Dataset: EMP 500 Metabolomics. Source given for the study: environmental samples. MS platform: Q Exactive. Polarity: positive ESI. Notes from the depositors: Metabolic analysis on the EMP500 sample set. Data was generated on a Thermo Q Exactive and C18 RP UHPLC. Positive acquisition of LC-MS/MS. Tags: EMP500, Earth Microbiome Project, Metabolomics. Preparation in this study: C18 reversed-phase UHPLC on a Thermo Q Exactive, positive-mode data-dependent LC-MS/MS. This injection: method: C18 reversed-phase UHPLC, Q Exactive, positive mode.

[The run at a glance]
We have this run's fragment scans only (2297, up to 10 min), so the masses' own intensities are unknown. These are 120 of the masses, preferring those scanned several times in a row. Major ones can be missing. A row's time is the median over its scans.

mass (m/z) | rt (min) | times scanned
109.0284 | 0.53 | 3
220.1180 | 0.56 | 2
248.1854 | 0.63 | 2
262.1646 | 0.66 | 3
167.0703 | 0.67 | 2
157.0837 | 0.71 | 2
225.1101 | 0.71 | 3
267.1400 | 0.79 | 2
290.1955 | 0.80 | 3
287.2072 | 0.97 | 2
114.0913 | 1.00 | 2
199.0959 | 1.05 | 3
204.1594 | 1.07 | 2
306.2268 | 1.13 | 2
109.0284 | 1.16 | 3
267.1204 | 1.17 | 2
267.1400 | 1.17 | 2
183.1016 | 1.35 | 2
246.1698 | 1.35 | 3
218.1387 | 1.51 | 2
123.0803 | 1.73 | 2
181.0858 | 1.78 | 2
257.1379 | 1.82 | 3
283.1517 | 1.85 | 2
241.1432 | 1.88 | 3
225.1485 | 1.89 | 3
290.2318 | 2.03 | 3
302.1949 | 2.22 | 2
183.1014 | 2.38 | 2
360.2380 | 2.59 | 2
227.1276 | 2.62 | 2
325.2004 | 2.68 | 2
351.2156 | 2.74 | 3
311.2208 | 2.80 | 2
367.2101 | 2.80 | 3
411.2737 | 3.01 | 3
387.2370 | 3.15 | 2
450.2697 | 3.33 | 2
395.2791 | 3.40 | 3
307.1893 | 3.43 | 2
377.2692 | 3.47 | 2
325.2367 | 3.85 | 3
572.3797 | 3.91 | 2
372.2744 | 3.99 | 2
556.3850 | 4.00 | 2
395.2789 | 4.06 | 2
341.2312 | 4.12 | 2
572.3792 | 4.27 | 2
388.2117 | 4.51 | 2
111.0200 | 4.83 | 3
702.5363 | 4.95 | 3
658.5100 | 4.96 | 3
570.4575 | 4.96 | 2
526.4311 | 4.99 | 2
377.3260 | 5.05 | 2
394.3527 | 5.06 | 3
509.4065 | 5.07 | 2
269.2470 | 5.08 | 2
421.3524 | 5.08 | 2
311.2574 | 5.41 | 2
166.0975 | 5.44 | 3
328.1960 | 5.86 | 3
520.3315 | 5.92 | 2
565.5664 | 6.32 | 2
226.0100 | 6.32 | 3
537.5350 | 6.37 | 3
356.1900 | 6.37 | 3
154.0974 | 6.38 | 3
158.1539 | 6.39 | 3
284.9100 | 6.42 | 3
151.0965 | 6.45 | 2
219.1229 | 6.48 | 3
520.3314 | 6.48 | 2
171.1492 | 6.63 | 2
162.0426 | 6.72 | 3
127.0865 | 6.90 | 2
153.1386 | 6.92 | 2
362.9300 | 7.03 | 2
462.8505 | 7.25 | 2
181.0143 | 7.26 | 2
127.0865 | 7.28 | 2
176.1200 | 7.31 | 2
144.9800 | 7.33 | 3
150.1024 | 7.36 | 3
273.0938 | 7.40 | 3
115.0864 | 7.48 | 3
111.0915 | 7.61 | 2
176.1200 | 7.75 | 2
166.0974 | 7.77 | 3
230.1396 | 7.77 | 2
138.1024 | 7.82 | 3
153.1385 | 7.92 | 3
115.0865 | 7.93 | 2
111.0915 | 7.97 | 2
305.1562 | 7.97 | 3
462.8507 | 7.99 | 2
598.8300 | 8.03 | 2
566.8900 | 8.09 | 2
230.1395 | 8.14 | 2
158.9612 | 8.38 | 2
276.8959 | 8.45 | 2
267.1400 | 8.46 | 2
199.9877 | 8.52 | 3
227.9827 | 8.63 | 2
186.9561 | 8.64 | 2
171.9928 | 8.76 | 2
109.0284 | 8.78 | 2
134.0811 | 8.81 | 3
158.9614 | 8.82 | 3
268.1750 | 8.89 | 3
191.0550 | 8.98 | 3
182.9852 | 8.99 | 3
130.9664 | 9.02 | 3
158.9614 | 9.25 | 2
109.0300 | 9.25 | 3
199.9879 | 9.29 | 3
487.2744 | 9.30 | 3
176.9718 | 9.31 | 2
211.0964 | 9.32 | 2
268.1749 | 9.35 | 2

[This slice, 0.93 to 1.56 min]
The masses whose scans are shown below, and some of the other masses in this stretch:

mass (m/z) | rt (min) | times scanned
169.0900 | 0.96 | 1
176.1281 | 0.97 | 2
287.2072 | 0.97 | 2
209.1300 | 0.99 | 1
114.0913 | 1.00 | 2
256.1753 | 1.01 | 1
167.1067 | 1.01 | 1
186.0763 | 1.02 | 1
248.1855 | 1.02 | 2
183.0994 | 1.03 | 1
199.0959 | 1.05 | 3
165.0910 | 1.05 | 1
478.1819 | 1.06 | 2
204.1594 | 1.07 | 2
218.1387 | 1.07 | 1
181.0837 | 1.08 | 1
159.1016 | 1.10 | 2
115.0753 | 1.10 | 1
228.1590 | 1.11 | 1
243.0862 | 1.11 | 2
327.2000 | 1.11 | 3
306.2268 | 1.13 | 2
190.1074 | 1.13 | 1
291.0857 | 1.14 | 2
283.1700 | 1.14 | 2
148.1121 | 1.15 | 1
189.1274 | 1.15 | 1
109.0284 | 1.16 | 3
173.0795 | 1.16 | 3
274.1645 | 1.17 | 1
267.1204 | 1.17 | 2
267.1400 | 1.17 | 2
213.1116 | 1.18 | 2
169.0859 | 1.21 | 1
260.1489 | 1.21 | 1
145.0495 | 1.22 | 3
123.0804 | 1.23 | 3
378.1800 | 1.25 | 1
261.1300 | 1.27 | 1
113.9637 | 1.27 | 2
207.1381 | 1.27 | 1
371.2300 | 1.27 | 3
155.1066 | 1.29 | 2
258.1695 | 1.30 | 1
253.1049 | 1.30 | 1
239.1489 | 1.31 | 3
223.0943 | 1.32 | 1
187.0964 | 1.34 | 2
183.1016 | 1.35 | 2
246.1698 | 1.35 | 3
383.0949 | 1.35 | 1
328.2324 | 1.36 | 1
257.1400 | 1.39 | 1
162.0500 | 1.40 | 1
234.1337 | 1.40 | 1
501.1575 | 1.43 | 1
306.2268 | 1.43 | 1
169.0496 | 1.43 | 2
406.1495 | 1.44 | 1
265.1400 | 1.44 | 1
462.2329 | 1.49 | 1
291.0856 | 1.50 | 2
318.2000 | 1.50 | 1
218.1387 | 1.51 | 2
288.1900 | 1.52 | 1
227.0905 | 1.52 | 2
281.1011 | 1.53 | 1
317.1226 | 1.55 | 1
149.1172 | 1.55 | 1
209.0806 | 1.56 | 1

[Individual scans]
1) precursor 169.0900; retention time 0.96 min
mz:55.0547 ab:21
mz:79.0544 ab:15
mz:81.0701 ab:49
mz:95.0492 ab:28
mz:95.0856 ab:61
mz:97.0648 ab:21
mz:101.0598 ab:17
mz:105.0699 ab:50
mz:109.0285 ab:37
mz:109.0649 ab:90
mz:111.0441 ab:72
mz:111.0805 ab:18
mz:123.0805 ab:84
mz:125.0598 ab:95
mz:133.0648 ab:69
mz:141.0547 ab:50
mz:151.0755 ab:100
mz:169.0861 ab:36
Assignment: No formula scored well. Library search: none.

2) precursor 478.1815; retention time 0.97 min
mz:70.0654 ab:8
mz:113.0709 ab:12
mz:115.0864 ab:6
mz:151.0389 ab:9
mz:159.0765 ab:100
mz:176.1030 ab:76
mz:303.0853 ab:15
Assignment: Candidate ion formulas, none certain: C22H28N3O9+, score 0.57. Top candidate: [M+H]+ of C22H27N3O9. If C22H28N3O9+: fragments: 176.1030 C6H14N3O3+, 159.0765 C6H11N2O3+, 151.0389 C8H7O3+, 115.0864 C5H11N2O+, 113.0709 C5H9N2O+, 70.0654 C4H8N+. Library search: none.

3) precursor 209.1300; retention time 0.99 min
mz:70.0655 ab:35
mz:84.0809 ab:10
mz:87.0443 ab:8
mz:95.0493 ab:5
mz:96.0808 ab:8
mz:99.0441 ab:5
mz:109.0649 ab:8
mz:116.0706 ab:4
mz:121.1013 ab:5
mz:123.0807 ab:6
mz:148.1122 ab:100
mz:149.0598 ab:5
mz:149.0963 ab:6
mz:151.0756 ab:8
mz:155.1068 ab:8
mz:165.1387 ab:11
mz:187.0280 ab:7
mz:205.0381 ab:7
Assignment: Small ions: 165.1387 C10H17N2+, 155.1068 C9H15O2+, 151.0756 C9H11O2+, 149.0963 C10H13O+, 148.1122 C10H14N+, 123.0807 C8H11O+, 109.0649 C7H9O+, 96.0808 C6H10N+, 87.0443 C4H7O2+, 84.0809 C5H10N+, 70.0655 C4H8N+. Often a marker: 70.0655 (proline immonium); isomers are possible. No formula scored well. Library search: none.

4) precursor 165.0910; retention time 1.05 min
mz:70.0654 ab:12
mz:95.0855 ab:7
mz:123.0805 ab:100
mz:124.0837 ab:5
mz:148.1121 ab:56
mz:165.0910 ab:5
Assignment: Losses from the precursor: C2H2O to 123.0805. Small ions: 123.0805 C8H11O+, 95.0855 C7H11+, 70.0654 C4H8N+. No formula scored well. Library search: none.

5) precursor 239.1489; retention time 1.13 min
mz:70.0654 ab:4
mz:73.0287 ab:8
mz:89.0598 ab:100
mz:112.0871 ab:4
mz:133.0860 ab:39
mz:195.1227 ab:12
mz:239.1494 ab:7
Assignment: [M+H]+ of C10H22O6, probably pentaethylene glycol, OCCOCCOCCOCCOCCO. Class: Organooxygen compounds.
Fragment ions:
73.0287: C3H5O2+
89.0598: C4H9O2+ (loss of C6H14O4)
133.0860: C6H13O3+ (loss of C4H10O3)
195.1227: C8H19O5+ (loss of C2H4O)
239.1494: C10H23O6+ (precursor)
Candidates for C10H22O6 [M+H]+, with the chance of each:
pentaethylene glycol, OCCOCCOCCOCCOCCO 0.85
none of these 0.15

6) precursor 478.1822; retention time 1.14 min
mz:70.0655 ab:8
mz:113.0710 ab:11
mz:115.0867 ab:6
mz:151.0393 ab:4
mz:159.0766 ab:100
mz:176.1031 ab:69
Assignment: Small ions: 159.0766 C6H11N2O3+, 115.0867 C5H11N2O+, 113.0710 C5H9N2O+, 70.0655 C4H8N+. Candidate ion formulas, none certain: C22H28N3O9+, score 0.44. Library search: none.

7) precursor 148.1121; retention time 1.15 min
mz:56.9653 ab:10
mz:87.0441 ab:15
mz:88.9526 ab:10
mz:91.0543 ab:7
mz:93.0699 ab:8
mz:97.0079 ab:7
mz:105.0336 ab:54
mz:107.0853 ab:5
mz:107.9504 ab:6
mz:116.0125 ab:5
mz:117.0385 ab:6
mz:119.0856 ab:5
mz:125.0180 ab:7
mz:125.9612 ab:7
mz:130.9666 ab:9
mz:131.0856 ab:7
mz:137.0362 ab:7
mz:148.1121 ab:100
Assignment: Tentative composition C10H14N+.

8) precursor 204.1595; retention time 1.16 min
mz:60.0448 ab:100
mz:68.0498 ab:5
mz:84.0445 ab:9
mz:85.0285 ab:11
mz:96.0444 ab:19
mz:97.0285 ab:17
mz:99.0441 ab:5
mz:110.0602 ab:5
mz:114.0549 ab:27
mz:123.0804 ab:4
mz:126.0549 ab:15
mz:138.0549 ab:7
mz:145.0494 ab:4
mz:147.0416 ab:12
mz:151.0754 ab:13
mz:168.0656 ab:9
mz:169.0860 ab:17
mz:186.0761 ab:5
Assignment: Likely formula C10H21NO3 ([M+H]+, ion C10H22NO3+).
Fragment ions:
60.0448: C2H6NO+ (loss of C8H16O2)
68.0498: C4H6N+
84.0445: C4H6NO+
85.0285: C4H5O2+
96.0444: C5H6NO+
97.0285: C5H5O2+
99.0441: C5H7O2+
110.0602: C6H8NO+
123.0804: C8H11O+
Candidates for C10H21NO3 [M+H]+, with the chance of each:
CCCCCC(C)NC(CO)C(=O)O 0.08
none of these 0.92

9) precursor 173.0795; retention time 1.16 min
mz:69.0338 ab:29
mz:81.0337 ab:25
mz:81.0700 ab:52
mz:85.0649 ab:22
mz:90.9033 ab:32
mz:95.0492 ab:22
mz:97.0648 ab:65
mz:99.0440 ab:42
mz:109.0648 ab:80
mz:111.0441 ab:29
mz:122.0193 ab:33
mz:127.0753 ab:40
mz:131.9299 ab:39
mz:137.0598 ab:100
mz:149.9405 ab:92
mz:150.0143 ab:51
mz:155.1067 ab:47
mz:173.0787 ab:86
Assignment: Losses from the precursor: CH2O2 to 127.0753. Small ions: 127.0753 C7H11O2+, 111.0441 C6H7O2+, 109.0648 C7H9O+, 99.0440 C5H7O2+, 97.0648 C6H9O+, 95.0492 C6H7O+, 85.0649 C5H9O+, 81.0700 C6H9+, 81.0337 C5H5O+, 69.0338 C4H5O+. No formula scored well. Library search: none.

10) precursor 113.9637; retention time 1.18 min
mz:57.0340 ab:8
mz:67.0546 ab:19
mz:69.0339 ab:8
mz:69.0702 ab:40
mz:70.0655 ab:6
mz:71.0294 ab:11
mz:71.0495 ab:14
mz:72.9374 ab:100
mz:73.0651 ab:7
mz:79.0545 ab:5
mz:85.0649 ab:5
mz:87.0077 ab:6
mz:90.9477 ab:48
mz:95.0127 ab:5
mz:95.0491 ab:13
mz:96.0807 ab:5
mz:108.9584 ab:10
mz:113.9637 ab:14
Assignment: Likely iron adduct ion: FeC2H4NO+.

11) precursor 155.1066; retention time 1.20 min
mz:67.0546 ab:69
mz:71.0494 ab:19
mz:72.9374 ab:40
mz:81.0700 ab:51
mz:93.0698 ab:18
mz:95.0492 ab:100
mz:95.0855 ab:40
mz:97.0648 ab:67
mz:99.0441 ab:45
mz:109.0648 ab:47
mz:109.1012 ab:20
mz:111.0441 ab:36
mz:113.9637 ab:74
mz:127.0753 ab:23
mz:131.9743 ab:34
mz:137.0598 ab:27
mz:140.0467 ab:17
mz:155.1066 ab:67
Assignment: Likely formula C9H14O2 ([M+H]+, ion C9H15O2+).
Fragment ions:
67.0546: C5H7+ (loss of C4H8O2)
71.0494: C4H7O+ (loss of C5H8O)
81.0700: C6H9+ (loss of C3H6O2)
93.0698: C7H9+ (loss of C2H6O2)
95.0492: C6H7O+ (loss of C3H8O)
95.0855: C7H11+ (loss of C2H4O2)
97.0648: C6H9O+ (loss of C3H6O)
99.0441: C5H7O2+ (loss of C4H8)
109.0648: C7H9O+ (loss of C2H6O)
109.1012: C8H13+ (loss of CH2O2)
111.0441: C6H7O2+ (loss of C3H8)
127.0753: C7H11O2+ (loss of C2H4)
155.1066: C9H15O2+ (precursor)

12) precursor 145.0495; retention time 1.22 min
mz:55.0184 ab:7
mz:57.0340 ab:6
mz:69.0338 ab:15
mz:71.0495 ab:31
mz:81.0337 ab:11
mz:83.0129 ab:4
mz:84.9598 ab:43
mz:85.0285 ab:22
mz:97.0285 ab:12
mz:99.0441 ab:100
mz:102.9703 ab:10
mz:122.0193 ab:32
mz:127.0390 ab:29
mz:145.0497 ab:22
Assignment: Tentative composition C6H9O4+.
Fragment ions:
55.0184: C3H3O+ (loss of C3H6O3)
57.0340: C3H5O+ (loss of C3H4O3)
69.0338: C4H5O+ (loss of C2H4O3)
71.0495: C4H7O+ (loss of C2H2O3)
81.0337: C5H5O+ (loss of CH2O2 + H2O)
83.0129: C4H3O2+ (loss of C2H6O2)
85.0285: C4H5O2+ (loss of C2H4O2)
97.0285: C5H5O2+ (loss of CH4O2)
99.0441: C5H7O2+ (loss of CH2O2)
127.0390: C6H7O3+ (loss of H2O)
145.0497: C6H9O4+ (precursor)

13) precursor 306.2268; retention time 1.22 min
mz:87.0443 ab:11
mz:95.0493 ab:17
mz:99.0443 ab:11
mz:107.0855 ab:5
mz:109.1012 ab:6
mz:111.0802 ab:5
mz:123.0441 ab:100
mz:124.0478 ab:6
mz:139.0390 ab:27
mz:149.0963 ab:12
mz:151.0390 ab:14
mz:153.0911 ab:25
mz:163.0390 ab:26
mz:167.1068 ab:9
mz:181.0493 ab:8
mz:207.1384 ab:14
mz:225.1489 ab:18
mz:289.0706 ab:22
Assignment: Tentative composition C15H32NO5+. The call may need more than this one scan.
Fragment ions:
87.0443: C4H7O2+
95.0493: C6H7O+
99.0443: C5H7O2+
107.0855: C8H11+
109.1012: C8H13+
111.0802: C7H11O+
123.0441: C7H7O2+
139.0390: C7H7O3+
149.0963: C10H13O+
153.0911: C9H13O2+
167.1068: C10H15O2+
207.1384: C13H19O2+
225.1489: C13H21O3+

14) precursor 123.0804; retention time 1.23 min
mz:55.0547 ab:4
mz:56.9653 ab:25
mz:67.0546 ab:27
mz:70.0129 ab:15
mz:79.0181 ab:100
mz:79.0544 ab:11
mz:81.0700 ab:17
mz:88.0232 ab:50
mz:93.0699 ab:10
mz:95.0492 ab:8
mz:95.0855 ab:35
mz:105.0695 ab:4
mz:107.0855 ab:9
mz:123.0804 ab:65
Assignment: Likely formula C8H10O ([M+H]+, ion C8H11O+).
Fragment ions:
55.0547: C4H7+ (loss of C4H4O)
67.0546: C5H7+ (loss of C3H4O)
79.0181: C5H3O+ (loss of C3H8)
79.0544: C6H7+ (loss of C2H4O)
81.0700: C6H9+ (loss of C2H2O)
93.0699: C7H9+ (loss of CH2O)
95.0492: C6H7O+ (loss of C2H4)
95.0855: C7H11+ (loss of CO)
105.0695: C8H9+ (loss of H2O)
123.0804: C8H11O+ (precursor)

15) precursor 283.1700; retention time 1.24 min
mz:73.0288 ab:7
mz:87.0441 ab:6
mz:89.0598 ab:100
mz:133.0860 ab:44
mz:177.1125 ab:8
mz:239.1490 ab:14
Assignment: Small ions: 133.0860 C6H13O3+, 89.0598 C4H9O2+, 87.0441 C4H7O2+, 73.0288 C3H5O2+. Often a marker: 133.0860 (polyethylene glycol unit), 89.0598 (polyethylene glycol unit); isomers are possible. No formula scored well. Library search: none.

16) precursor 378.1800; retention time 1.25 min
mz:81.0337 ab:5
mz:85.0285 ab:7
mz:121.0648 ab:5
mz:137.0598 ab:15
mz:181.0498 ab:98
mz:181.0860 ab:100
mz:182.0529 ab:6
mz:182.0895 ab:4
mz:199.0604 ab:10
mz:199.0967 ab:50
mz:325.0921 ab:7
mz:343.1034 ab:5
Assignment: Small ions: 137.0598 C8H9O2+, 85.0285 C4H5O2+, 81.0337 C5H5O+. No formula scored well. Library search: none.

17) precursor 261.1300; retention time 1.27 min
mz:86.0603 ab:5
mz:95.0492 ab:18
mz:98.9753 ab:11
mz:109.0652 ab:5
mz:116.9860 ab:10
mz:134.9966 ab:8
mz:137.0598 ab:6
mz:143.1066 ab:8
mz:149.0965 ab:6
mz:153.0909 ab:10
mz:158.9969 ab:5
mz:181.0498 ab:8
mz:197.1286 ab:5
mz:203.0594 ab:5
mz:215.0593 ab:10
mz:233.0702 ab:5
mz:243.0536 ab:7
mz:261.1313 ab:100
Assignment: Small ions: 149.0965 C10H13O+, 109.0652 C7H9O+, 95.0492 C6H7O+. No formula scored well. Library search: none.

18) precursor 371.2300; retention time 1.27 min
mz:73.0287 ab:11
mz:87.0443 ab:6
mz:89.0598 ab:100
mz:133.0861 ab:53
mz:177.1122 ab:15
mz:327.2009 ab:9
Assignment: Likely Octaethylene glycol, OCCOCCOCCOCCOCCOCCOCCOCCO or a close isomer (C16H34O9, [M+H]+).
Fragment ions:
73.0287: C3H5O2+
87.0443: C4H7O2+
89.0598: C4H9O2+
133.0861: C6H13O3+
177.1122: C8H17O4+ (loss of C8H18O5)
327.2009: C14H31O8+ (loss of C2H4O)
Candidates for C16H34O9 [M+H]+, with the chance of each:
Octaethylene glycol, OCCOCCOCCOCCOCCOCCOCCOCCO 0.46
none of these 0.54

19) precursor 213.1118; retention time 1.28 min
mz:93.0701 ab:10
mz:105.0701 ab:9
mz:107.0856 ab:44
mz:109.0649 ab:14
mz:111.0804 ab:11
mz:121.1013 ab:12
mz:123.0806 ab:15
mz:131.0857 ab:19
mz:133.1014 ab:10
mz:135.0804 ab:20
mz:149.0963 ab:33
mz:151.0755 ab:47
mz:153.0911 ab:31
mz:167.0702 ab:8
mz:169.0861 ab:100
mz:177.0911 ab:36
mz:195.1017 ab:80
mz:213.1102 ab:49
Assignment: Composition C11H17O4+; not identified further. This scan alone may not settle the call.
Fragment ions:
93.0701: C7H9+ (loss of C4H8O4)
105.0701: C8H9+ (loss of C3H8O4)
107.0856: C8H11+ (loss of C3H6O4)
109.0649: C7H9O+ (loss of C4H8O3)
111.0804: C7H11O+ (loss of C4H6O3)
121.1013: C9H13+ (loss of C2H4O4)
123.0806: C8H11O+ (loss of C3H6O3)
131.0857: C10H11+
133.1014: C10H13+ (loss of CH4O4)
135.0804: C9H11O+ (loss of C2H6O3)
149.0963: C10H13O+ (loss of CH2O2 + H2O)
151.0755: C9H11O2+ (loss of C2H6O2)
153.0911: C9H13O2+ (loss of C2H4O2)
167.0702: C9H11O3+ (loss of C2H6O)
169.0861: C9H13O3+ (loss of C2H4O)
177.0911: C11H13O2+ (loss of 2 H2O)
195.1017: C11H15O3+ (loss of H2O)
213.1102: C11H17O4+ (precursor)

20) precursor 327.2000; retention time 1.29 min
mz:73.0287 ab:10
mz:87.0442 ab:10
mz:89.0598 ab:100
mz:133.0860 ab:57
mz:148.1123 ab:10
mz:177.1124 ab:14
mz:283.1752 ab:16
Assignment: [M+H]+ of C14H30O8, probably heptaethylene glycol, OCCOCCOCCOCCOCCOCCOCCO. Class: Organooxygen compounds.
Fragment ions:
73.0287: C3H5O2+
87.0442: C4H7O2+
89.0598: C4H9O2+
133.0860: C6H13O3+ (loss of C8H18O5)
177.1124: C8H17O4+ (loss of C6H14O4)
283.1752: C12H27O7+ (loss of C2H4O)
Candidates for C14H30O8 [M+H]+, with the chance of each:
heptaethylene glycol, OCCOCCOCCOCCOCCOCCOCCO 0.74
none of these 0.26

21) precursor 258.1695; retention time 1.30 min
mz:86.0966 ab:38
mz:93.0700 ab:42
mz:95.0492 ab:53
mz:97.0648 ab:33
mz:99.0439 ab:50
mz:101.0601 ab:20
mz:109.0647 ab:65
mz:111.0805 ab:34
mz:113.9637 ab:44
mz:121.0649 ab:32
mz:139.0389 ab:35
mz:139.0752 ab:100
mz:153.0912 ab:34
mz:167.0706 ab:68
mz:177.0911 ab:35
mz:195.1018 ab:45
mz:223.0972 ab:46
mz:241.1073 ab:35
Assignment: Tentative composition C13H24NO4+.
Fragment ions:
93.0700: C7H9+ (loss of C6H15NO4)
95.0492: C6H7O+ (loss of C7H17NO3)
97.0648: C6H9O+ (loss of C7H15NO3)
99.0439: C5H7O2+ (loss of C8H17NO2)
101.0601: C5H9O2+ (loss of C8H15NO2)
109.0647: C7H9O+ (loss of C6H15NO3)
111.0805: C7H11O+ (loss of C6H13NO3)
121.0649: C8H9O+
139.0389: C7H7O3+
139.0752: C8H11O2+ (loss of C5H13NO2)
153.0912: C9H13O2+ (loss of C4H11NO2)
177.0911: C11H13O2+
195.1018: C11H15O3+

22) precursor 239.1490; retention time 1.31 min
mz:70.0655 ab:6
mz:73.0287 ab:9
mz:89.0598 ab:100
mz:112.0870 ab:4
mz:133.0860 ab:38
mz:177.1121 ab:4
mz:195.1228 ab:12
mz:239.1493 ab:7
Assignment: [M+H]+ of C10H22O6, probably pentaethylene glycol, OCCOCCOCCOCCOCCO. Class: Organooxygen compounds.
Fragment ions:
73.0287: C3H5O2+
89.0598: C4H9O2+ (loss of C6H14O4)
133.0860: C6H13O3+ (loss of C4H10O3)
177.1121: C8H17O4+ (loss of C2H6O2)
195.1228: C8H19O5+ (loss of C2H4O)
239.1493: C10H23O6+ (precursor)
Candidates for C10H22O6 [M+H]+, with the chance of each:
pentaethylene glycol, OCCOCCOCCOCCOCCO 0.84
none of these 0.16

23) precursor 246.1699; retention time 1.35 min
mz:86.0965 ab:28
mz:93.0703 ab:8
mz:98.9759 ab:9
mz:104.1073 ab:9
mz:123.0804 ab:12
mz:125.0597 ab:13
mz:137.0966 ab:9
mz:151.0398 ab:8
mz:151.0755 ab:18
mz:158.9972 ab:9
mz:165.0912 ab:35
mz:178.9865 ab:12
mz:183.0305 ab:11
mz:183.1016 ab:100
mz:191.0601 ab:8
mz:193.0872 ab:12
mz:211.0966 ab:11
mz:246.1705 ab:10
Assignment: Tentative composition C12H24NO4+.
Fragment ions:
93.0703: C7H9+
123.0804: C8H11O+
125.0597: C7H9O2+
137.0966: C9H13O+
151.0755: C9H11O2+
165.0912: C10H13O2+
183.1016: C10H15O3+
246.1705: C12H24NO4+ (precursor)

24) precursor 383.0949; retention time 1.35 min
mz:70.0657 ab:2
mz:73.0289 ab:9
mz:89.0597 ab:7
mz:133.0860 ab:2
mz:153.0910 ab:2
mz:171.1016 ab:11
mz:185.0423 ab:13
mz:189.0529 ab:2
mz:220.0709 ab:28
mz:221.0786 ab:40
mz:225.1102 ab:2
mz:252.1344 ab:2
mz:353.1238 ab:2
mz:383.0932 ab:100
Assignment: [M+Na]+ of C15H20O10; a weak lead is Benzoic acid + 1O, 2MeO, O-Hex, COc1cc(C(=O)OC2OC(CO)C(O)C(O)C2O)cc(OC)c1O or something close to it.
Fragment ions:
73.0289: C3H5O2+
89.0597: C4H9O2+
133.0860: C6H13O3+
153.0910: C9H13O2+
171.1016: C9H15O3+
185.0423: C6H10NaO5+ (loss of C9H10O5)
189.0529: C9H10NaO3+ (loss of C6H10O7)
220.0709: C10H13NaO4+•
221.0786: C10H14NaO4+ (loss of C5H6O6)
383.0932: C15H20NaO10+ (precursor)

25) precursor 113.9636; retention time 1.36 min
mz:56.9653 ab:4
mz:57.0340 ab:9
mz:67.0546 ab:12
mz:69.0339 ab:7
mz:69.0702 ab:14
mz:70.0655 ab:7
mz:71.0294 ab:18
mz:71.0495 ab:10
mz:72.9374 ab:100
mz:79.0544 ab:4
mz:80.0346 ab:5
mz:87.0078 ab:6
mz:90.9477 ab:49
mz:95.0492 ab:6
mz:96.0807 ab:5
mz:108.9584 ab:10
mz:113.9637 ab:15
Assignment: Likely iron adduct ion: FeC2H4NO+.

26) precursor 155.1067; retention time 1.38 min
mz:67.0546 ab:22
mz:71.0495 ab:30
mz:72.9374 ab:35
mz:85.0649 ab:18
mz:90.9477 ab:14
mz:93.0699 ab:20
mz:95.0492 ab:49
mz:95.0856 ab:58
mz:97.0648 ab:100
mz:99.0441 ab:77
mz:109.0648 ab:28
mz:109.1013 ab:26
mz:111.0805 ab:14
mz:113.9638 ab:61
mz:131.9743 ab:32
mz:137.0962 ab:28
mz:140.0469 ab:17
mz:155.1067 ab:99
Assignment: Likely formula C9H14O2 ([M+H]+, ion C9H15O2+).
Fragment ions:
67.0546: C5H7+ (loss of C4H8O2)
71.0495: C4H7O+ (loss of C5H8O)
85.0649: C5H9O+ (loss of C4H6O)
93.0699: C7H9+ (loss of C2H6O2)
95.0492: C6H7O+ (loss of C3H8O)
95.0856: C7H11+ (loss of C2H4O2)
97.0648: C6H9O+ (loss of C3H6O)
99.0441: C5H7O2+ (loss of C4H8)
109.0648: C7H9O+ (loss of C2H6O)
109.1013: C8H13+ (loss of CH2O2)
111.0805: C7H11O+ (loss of C2H4O)
137.0962: C9H13O+ (loss of H2O)
155.1067: C9H15O2+ (precursor)

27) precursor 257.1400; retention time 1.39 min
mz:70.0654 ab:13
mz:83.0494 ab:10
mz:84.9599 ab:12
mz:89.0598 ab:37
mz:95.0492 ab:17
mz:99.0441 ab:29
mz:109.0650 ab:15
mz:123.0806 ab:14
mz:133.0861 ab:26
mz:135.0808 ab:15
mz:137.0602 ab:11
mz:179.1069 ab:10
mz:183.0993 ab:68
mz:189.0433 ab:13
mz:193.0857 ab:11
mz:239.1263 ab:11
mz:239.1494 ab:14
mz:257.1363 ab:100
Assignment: Small ions: 137.0602 C8H9O2+, 135.0808 C9H11O+, 133.0861 C6H13O3+, 123.0806 C8H11O+, 109.0650 C7H9O+, 99.0441 C5H7O2+, 95.0492 C6H7O+, 89.0598 C4H9O2+, 83.0494 C5H7O+, 70.0654 C4H8N+. Often a marker: 133.0861 (polyethylene glycol unit), 89.0598 (polyethylene glycol unit), 70.0654 (proline immonium); isomers are possible. No formula scored well. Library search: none.

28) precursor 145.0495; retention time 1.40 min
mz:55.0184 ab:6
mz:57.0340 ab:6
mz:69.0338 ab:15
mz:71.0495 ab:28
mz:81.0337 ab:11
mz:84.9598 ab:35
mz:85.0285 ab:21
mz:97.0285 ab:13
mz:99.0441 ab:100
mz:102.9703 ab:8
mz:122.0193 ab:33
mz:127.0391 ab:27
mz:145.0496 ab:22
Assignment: Tentative composition C6H9O4+.
Fragment ions:
55.0184: C3H3O+ (loss of C3H6O3)
57.0340: C3H5O+ (loss of C3H4O3)
69.0338: C4H5O+ (loss of C2H4O3)
71.0495: C4H7O+ (loss of C2H2O3)
81.0337: C5H5O+ (loss of CH2O2 + H2O)
85.0285: C4H5O2+ (loss of C2H4O2)
97.0285: C5H5O2+ (loss of CH4O2)
99.0441: C5H7O2+ (loss of CH2O2)
127.0391: C6H7O3+ (loss of H2O)
145.0496: C6H9O4+ (precursor)

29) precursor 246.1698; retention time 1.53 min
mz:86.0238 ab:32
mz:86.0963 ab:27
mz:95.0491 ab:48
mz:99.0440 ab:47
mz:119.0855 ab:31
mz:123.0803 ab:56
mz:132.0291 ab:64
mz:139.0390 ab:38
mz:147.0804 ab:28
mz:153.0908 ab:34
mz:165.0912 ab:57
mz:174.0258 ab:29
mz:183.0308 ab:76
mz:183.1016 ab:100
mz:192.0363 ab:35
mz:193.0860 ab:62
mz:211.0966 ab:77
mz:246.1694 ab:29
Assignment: Tentative composition C12H24NO4+.
Fragment ions:
95.0491: C6H7O+
99.0440: C5H7O2+ (loss of C7H17NO2)
119.0855: C9H11+
123.0803: C8H11O+
147.0804: C10H11O+
153.0908: C9H13O2+
165.0912: C10H13O2+
183.1016: C10H15O3+
246.1694: C12H24NO4+ (precursor)

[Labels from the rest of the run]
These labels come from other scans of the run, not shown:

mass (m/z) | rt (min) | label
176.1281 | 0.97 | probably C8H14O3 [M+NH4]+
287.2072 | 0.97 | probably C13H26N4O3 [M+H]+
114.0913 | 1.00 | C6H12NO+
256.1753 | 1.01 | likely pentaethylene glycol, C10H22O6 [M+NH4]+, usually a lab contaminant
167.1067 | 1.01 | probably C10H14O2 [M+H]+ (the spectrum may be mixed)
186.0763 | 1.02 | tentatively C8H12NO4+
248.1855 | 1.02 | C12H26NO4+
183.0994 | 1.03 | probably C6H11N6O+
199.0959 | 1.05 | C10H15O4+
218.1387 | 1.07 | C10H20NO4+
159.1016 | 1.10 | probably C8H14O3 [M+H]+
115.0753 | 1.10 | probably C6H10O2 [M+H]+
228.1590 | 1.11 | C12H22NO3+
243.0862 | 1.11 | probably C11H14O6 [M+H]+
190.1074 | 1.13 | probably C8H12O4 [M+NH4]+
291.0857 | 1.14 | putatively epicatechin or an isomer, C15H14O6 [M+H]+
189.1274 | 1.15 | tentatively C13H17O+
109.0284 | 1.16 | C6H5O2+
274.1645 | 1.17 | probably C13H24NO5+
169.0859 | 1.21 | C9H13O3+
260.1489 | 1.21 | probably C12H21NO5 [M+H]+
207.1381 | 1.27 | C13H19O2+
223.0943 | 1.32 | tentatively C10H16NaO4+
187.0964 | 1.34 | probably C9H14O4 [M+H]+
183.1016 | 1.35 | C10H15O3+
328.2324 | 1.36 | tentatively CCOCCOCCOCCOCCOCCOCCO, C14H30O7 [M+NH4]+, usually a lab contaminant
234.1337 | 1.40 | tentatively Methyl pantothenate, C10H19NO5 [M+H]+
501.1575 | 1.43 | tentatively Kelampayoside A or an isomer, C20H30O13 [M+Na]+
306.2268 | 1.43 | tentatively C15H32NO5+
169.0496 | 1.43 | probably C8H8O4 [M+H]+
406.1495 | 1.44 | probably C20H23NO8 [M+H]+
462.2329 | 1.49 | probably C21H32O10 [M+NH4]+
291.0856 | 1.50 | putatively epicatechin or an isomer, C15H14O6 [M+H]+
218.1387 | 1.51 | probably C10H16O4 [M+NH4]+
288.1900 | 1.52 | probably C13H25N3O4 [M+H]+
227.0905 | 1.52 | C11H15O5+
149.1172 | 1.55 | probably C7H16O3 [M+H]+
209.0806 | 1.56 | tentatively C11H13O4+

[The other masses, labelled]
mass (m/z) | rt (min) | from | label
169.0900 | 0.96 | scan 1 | unknown
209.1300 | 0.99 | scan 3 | unknown
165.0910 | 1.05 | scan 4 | unknown
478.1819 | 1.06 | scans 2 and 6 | unknown
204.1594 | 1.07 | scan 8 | probably C10H21NO3 [M+H]+
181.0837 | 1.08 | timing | probably [M+Na]+ of the molecule that gives 159.1016 (C8H14O3)
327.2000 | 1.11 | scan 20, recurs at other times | likely heptaethylene glycol, C14H30O8 [M+H]+, usually a lab contaminant (perhaps background, or a peak's tail)
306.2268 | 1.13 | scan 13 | tentatively C15H32NO5+
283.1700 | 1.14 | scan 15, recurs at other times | unknown (perhaps background, or a peak's tail)
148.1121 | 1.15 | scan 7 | tentatively C10H14N+
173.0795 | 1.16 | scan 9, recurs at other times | unknown (perhaps background, or a peak's tail)
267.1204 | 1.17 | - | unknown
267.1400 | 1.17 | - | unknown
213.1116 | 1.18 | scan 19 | probably C11H17O4+
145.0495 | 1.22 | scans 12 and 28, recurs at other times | tentatively C6H9O4+ (perhaps background, or a peak's tail)
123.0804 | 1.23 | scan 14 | probably C8H10O [M+H]+
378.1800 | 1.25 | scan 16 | unknown
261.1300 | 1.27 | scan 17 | unknown
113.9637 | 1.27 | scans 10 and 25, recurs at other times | probably an iron adduct ion (perhaps background, or a peak's tail)
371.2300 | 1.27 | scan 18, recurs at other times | likely Octaethylene glycol or an isomer, C16H34O9 [M+H]+, usually a lab contaminant (perhaps background, or a peak's tail)
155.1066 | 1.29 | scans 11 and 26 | probably C9H14O2 [M+H]+
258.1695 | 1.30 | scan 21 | tentatively C13H24NO4+
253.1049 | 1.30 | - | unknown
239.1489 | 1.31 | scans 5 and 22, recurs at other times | likely pentaethylene glycol, C10H22O6 [M+H]+, usually a lab contaminant (perhaps background, or a peak's tail)
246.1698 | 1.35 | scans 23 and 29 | tentatively C12H24NO4+
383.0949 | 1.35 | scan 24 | tentatively Benzoic acid + 1O, 2MeO, O-Hex or an isomer, C15H20O10 [M+Na]+
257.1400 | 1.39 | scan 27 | unknown
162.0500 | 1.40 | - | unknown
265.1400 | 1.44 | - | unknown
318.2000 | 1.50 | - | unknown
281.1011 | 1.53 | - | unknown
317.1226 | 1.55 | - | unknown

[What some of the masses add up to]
- At 1.10 min, 2 masses probably come from one molecule, C8H14O3: 159.1016 [M+H]+ and 181.0837 [M+Na]+.